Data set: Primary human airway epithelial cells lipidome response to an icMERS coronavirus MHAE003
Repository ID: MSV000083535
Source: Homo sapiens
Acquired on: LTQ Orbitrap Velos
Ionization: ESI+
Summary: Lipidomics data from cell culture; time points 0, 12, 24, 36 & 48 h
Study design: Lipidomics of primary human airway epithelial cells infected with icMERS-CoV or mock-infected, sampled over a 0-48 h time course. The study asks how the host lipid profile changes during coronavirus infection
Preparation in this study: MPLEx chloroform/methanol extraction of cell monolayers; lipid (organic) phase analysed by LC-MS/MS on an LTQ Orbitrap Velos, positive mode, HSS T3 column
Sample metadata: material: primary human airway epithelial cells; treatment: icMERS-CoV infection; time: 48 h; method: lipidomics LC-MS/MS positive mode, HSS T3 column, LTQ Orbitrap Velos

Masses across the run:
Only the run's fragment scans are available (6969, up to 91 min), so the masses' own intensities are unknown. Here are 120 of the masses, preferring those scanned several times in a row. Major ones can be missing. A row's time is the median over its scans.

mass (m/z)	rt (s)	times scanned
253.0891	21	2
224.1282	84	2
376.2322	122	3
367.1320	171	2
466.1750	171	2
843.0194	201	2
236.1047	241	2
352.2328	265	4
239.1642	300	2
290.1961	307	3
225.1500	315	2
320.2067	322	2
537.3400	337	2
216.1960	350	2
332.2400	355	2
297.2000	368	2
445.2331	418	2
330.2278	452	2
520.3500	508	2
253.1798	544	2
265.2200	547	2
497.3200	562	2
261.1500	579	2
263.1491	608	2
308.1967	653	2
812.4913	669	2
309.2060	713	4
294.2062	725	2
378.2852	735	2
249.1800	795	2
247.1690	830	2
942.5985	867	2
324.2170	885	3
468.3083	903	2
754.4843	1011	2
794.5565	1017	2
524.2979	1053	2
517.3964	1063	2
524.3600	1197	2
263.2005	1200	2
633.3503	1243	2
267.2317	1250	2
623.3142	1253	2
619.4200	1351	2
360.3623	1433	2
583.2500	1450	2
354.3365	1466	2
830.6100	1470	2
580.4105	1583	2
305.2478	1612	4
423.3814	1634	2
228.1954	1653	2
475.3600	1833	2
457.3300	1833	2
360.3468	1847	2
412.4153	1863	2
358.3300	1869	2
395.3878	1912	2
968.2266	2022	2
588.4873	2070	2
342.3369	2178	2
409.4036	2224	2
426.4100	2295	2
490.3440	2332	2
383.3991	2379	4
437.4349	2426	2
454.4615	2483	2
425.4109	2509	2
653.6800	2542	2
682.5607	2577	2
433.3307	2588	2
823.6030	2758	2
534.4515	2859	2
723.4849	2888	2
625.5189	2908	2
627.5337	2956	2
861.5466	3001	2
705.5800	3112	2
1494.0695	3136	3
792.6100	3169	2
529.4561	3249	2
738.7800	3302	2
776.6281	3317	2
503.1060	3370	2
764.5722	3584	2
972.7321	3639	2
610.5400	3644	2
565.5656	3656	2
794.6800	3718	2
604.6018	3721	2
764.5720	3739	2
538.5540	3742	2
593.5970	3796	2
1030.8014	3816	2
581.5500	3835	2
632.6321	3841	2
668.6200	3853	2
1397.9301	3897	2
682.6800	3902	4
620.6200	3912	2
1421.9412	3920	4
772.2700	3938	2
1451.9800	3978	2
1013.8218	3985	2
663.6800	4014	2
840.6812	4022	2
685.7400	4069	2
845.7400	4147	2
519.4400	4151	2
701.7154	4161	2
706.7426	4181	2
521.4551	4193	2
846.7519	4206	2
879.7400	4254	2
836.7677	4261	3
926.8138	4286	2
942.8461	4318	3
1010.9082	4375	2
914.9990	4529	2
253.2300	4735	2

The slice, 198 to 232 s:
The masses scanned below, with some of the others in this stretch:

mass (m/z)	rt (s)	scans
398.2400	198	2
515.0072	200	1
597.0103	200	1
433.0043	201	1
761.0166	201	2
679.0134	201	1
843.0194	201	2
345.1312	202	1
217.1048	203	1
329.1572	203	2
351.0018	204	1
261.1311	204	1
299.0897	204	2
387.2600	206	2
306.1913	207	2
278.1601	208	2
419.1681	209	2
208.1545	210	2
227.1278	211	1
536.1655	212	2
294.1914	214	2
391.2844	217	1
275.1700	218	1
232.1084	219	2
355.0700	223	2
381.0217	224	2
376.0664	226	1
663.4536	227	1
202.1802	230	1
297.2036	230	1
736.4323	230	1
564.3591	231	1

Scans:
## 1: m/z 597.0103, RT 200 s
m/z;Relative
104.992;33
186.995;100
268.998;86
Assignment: Probably not a sample metabolite as such: salt cluster ion, C14H21O14Na8+. Estimated probability 0.94.

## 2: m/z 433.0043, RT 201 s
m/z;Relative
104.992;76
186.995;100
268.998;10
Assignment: Probably not a sample metabolite as such: salt cluster ion, C10H15O10Na6+. Estimated probability 0.87.

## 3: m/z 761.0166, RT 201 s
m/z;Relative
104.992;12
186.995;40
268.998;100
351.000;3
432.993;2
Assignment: Probably not a sample metabolite as such: salt cluster ion, C18H27O18Na10+. Estimated probability 0.85.

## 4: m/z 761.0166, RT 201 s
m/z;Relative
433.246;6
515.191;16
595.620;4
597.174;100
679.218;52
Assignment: Probably not a sample metabolite as such: salt cluster ion, C18H27O18Na10+. A better scan would help confirm this. Estimated probability 0.84.

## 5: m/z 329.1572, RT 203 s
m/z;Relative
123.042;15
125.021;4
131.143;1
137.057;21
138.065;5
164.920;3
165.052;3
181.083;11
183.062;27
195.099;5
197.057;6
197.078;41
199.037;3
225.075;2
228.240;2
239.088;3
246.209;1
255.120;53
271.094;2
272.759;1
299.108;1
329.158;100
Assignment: Ion formula probably C14H26NaO7+. A better scan would help confirm this. Estimated probability 0.70.
Peaks: 329.158: C14H26NaO7+ (precursor); 255.120: C11H20NaO5+ (C3H6O2 lost); 239.088: C10H16NaO5+ (C4H10O2 lost); 197.078: C8H14NaO4+; 195.099: C9H16NaO3+; 183.062: C7H12NaO4+; 181.083: C8H14NaO3+; 165.052: C7H10NaO3+; 137.057: C6H10NaO2+; 125.021: C4H6NaO3+; 123.042: C5H8NaO2+

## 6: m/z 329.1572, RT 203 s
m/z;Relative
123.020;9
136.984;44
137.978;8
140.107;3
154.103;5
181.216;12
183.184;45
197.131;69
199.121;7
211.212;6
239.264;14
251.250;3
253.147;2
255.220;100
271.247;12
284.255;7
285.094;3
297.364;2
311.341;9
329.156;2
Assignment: Ion formula probably C14H26NaO7+. A better scan would help confirm this. Some main peaks are unassigned, so the spectrum may be mixed.

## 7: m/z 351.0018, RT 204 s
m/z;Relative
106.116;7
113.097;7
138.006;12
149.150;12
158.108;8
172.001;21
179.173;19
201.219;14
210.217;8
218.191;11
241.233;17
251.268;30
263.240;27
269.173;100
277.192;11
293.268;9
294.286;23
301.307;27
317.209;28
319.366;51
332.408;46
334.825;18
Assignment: Probably not a sample metabolite as such: salt cluster ion, C8H12O8Na5+. A better scan would help confirm this. Estimated probability 0.73.

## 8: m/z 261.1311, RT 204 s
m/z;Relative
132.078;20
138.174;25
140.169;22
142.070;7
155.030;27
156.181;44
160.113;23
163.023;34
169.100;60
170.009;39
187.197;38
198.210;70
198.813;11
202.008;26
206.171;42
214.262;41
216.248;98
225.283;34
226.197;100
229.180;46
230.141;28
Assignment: No annotation.

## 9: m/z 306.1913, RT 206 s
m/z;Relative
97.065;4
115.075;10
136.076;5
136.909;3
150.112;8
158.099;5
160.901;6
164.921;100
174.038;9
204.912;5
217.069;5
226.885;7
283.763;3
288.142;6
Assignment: Fragments with one fitting formula: 150.112 C6H16NO3+, 115.075 C6H11O2+.

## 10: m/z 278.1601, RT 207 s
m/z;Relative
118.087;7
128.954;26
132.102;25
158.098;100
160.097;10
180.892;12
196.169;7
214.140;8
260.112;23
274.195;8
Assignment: Ion formula probably C12H24NO6+. Another ion of the same compound would help confirm this.

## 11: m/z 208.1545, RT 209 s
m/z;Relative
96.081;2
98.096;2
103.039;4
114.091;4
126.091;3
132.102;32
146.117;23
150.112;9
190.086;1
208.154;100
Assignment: Composition C9H22NO4+; not identified further. Estimated probability 1.00.
Structure candidates for C9H22NO4 [M]+, most likely first: 0.19 tris(2-hydroxyethyl)-(2-hydroxypropyl)azanium, CC(O)C[N+](CCO)(CCO)CCO; 0.09 tris(2-hydroxyethyl)-(3-hydroxypropyl)azanium, OCCC[N+](CCO)(CCO)CCO; 0.72 not listed
Peaks: 208.154: C9H22NO4+ (precursor); 150.112: C6H16NO3+ (C3H6O lost); 146.117: C7H16NO2+ (C2H6O2 lost); 132.102: C6H14NO2+ (C3H8O2 lost); 126.091: C7H12NO+; 114.091: C6H12NO+; 103.039: C4H7O3+; 98.096: C6H12N+; 96.081: C6H10N+

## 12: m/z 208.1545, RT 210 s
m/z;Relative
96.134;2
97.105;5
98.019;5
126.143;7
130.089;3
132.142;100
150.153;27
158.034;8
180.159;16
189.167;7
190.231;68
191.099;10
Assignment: Composition C9H22NO4+; not identified further. A better scan would help confirm this. Some main peaks are unassigned, so the spectrum may be mixed.

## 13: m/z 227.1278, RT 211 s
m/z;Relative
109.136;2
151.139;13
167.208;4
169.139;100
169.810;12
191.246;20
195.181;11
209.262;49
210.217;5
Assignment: Composition C12H19O4+; not identified further. A better scan would help confirm this. Some main peaks are unassigned, so the spectrum may be mixed.

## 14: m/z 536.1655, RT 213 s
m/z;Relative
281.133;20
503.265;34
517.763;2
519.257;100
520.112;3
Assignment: Likely siloxane background ion. A better scan would help confirm this. Estimated probability 0.93.

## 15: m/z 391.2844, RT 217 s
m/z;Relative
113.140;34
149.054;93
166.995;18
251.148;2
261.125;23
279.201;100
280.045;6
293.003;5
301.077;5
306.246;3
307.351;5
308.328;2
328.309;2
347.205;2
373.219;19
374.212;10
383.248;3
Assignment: Ion formula probably C24H39O4+. A better scan would help confirm this. Some main peaks are unassigned, so the spectrum may be mixed.

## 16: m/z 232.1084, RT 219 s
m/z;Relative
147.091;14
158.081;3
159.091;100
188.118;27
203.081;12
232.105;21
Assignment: Likely formula C12H13N3O2 ([M+H]+, ion C12H14N3O2+). Estimated probability 0.74.
Structure candidates for C12H13N3O2 [M+H]+, most likely first: 0.19 4-Formylaminoantipyrine, Cc1c(NC=O)c(=O)n(-c2ccccc2)n1C; 0.81 not listed
Peaks: 203.081: C11H11N2O2+ (CH3N lost); 188.118: C11H14N3+ (CO2 lost); 159.091: C10H11N2+ (C2H3NO2 lost); 147.091: C9H11N2+ (C3H3NO2 lost)

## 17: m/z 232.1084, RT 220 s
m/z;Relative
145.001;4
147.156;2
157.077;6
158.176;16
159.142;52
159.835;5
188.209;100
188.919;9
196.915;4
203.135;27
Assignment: Ion formula probably C12H14N3O2+. A better scan would help confirm this. Some main peaks are unassigned, so the spectrum may be mixed.

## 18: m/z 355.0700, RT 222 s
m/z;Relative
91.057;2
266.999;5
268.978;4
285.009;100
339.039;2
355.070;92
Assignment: Likely siloxane background ion. Estimated probability 0.95.

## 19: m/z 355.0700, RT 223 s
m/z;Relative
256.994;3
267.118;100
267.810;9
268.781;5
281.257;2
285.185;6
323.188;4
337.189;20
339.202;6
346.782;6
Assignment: Likely siloxane background ion. A better scan would help confirm this. Estimated probability 0.93.

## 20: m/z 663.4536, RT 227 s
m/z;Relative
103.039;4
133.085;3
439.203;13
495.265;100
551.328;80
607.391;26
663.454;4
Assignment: [M+H]+ of C42H63O4P, probably Tris(2,4-di-tert-butylphenyl)phosphate, CC(C)(C)c1ccc(OP(=O)(Oc2ccc(C(C)(C)C)cc2C(C)(C)C)Oc2ccc(C(C)(C)C)cc2C(C)(C)C)c(C(C)(C)C)c1. Estimated probability 0.80. Class: Organic phosphoric acids and derivatives.
Structure candidates for C42H63O4P [M+H]+, most likely first: 0.80 Tris(2,4-di-tert-butylphenyl)phosphate, CC(C)(C)c1ccc(OP(=O)(Oc2ccc(C(C)(C)C)cc2C(C)(C)C)Oc2ccc(C(C)(C)C)cc2C(C)(C)C)c(C(C)(C)C)c1; 0.04 tris(3,5-ditert-butylphenyl) phosphate, CC(C)(C)c1cc(OP(=O)(Oc2cc(C(C)(C)C)cc(C(C)(C)C)c2)Oc2cc(C(C)(C)C)cc(C(C)(C)C)c2)cc(C(C)(C)C)c1; 0.16 not listed
Peaks: 663.454: C42H64O4P+ (precursor); 607.391: C38H56O4P+ (C4H8 lost); 551.328: C34H48O4P+; 495.265: C30H40O4P+; 439.203: C26H32O4P+

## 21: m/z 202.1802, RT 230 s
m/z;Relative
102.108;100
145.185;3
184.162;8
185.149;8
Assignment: Ion formula probably C11H24NO2+. Some main peaks are unassigned, so the spectrum may be mixed.

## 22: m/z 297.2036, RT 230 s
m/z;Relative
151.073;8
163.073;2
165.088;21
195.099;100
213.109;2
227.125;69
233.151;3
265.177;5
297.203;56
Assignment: Ranked ion formulas (unconfirmed): C15H30NaO4+, score 0.14.

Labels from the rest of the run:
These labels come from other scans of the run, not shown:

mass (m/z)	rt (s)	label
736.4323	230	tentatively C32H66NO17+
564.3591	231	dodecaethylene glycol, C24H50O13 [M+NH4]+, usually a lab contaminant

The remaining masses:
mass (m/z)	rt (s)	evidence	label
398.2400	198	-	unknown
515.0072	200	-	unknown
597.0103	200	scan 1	probably a salt cluster ion
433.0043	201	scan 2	probably a salt cluster ion
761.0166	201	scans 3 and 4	probably a salt cluster ion
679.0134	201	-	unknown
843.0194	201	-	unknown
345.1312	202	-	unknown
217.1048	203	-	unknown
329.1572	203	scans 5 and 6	tentatively C14H26NaO7+
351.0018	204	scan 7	probably a salt cluster ion
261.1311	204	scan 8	unknown
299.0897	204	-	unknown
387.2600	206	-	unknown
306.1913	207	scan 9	unknown
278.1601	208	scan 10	tentatively C12H24NO6+
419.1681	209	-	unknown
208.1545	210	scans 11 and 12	C9H22NO4+
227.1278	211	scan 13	probably C12H19O4+ (the spectrum may be mixed)
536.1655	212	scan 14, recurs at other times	probably a siloxane background ion (perhaps background, or a peak's tail)
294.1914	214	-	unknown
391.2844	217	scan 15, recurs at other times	tentatively C24H39O4+ (the spectrum may be mixed) (perhaps background, or a peak's tail)
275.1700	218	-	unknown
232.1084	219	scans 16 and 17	probably C12H13N3O2 [M+H]+
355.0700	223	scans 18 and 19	probably a siloxane background ion
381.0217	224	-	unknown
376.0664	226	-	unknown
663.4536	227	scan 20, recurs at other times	likely Tris(2,4-di-tert-butylphenyl)phosphate, C42H63O4P [M+H]+, usually a lab contaminant (perhaps background, or a peak's tail)
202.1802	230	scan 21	tentatively C11H24NO2+ (the spectrum may be mixed)
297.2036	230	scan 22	unknown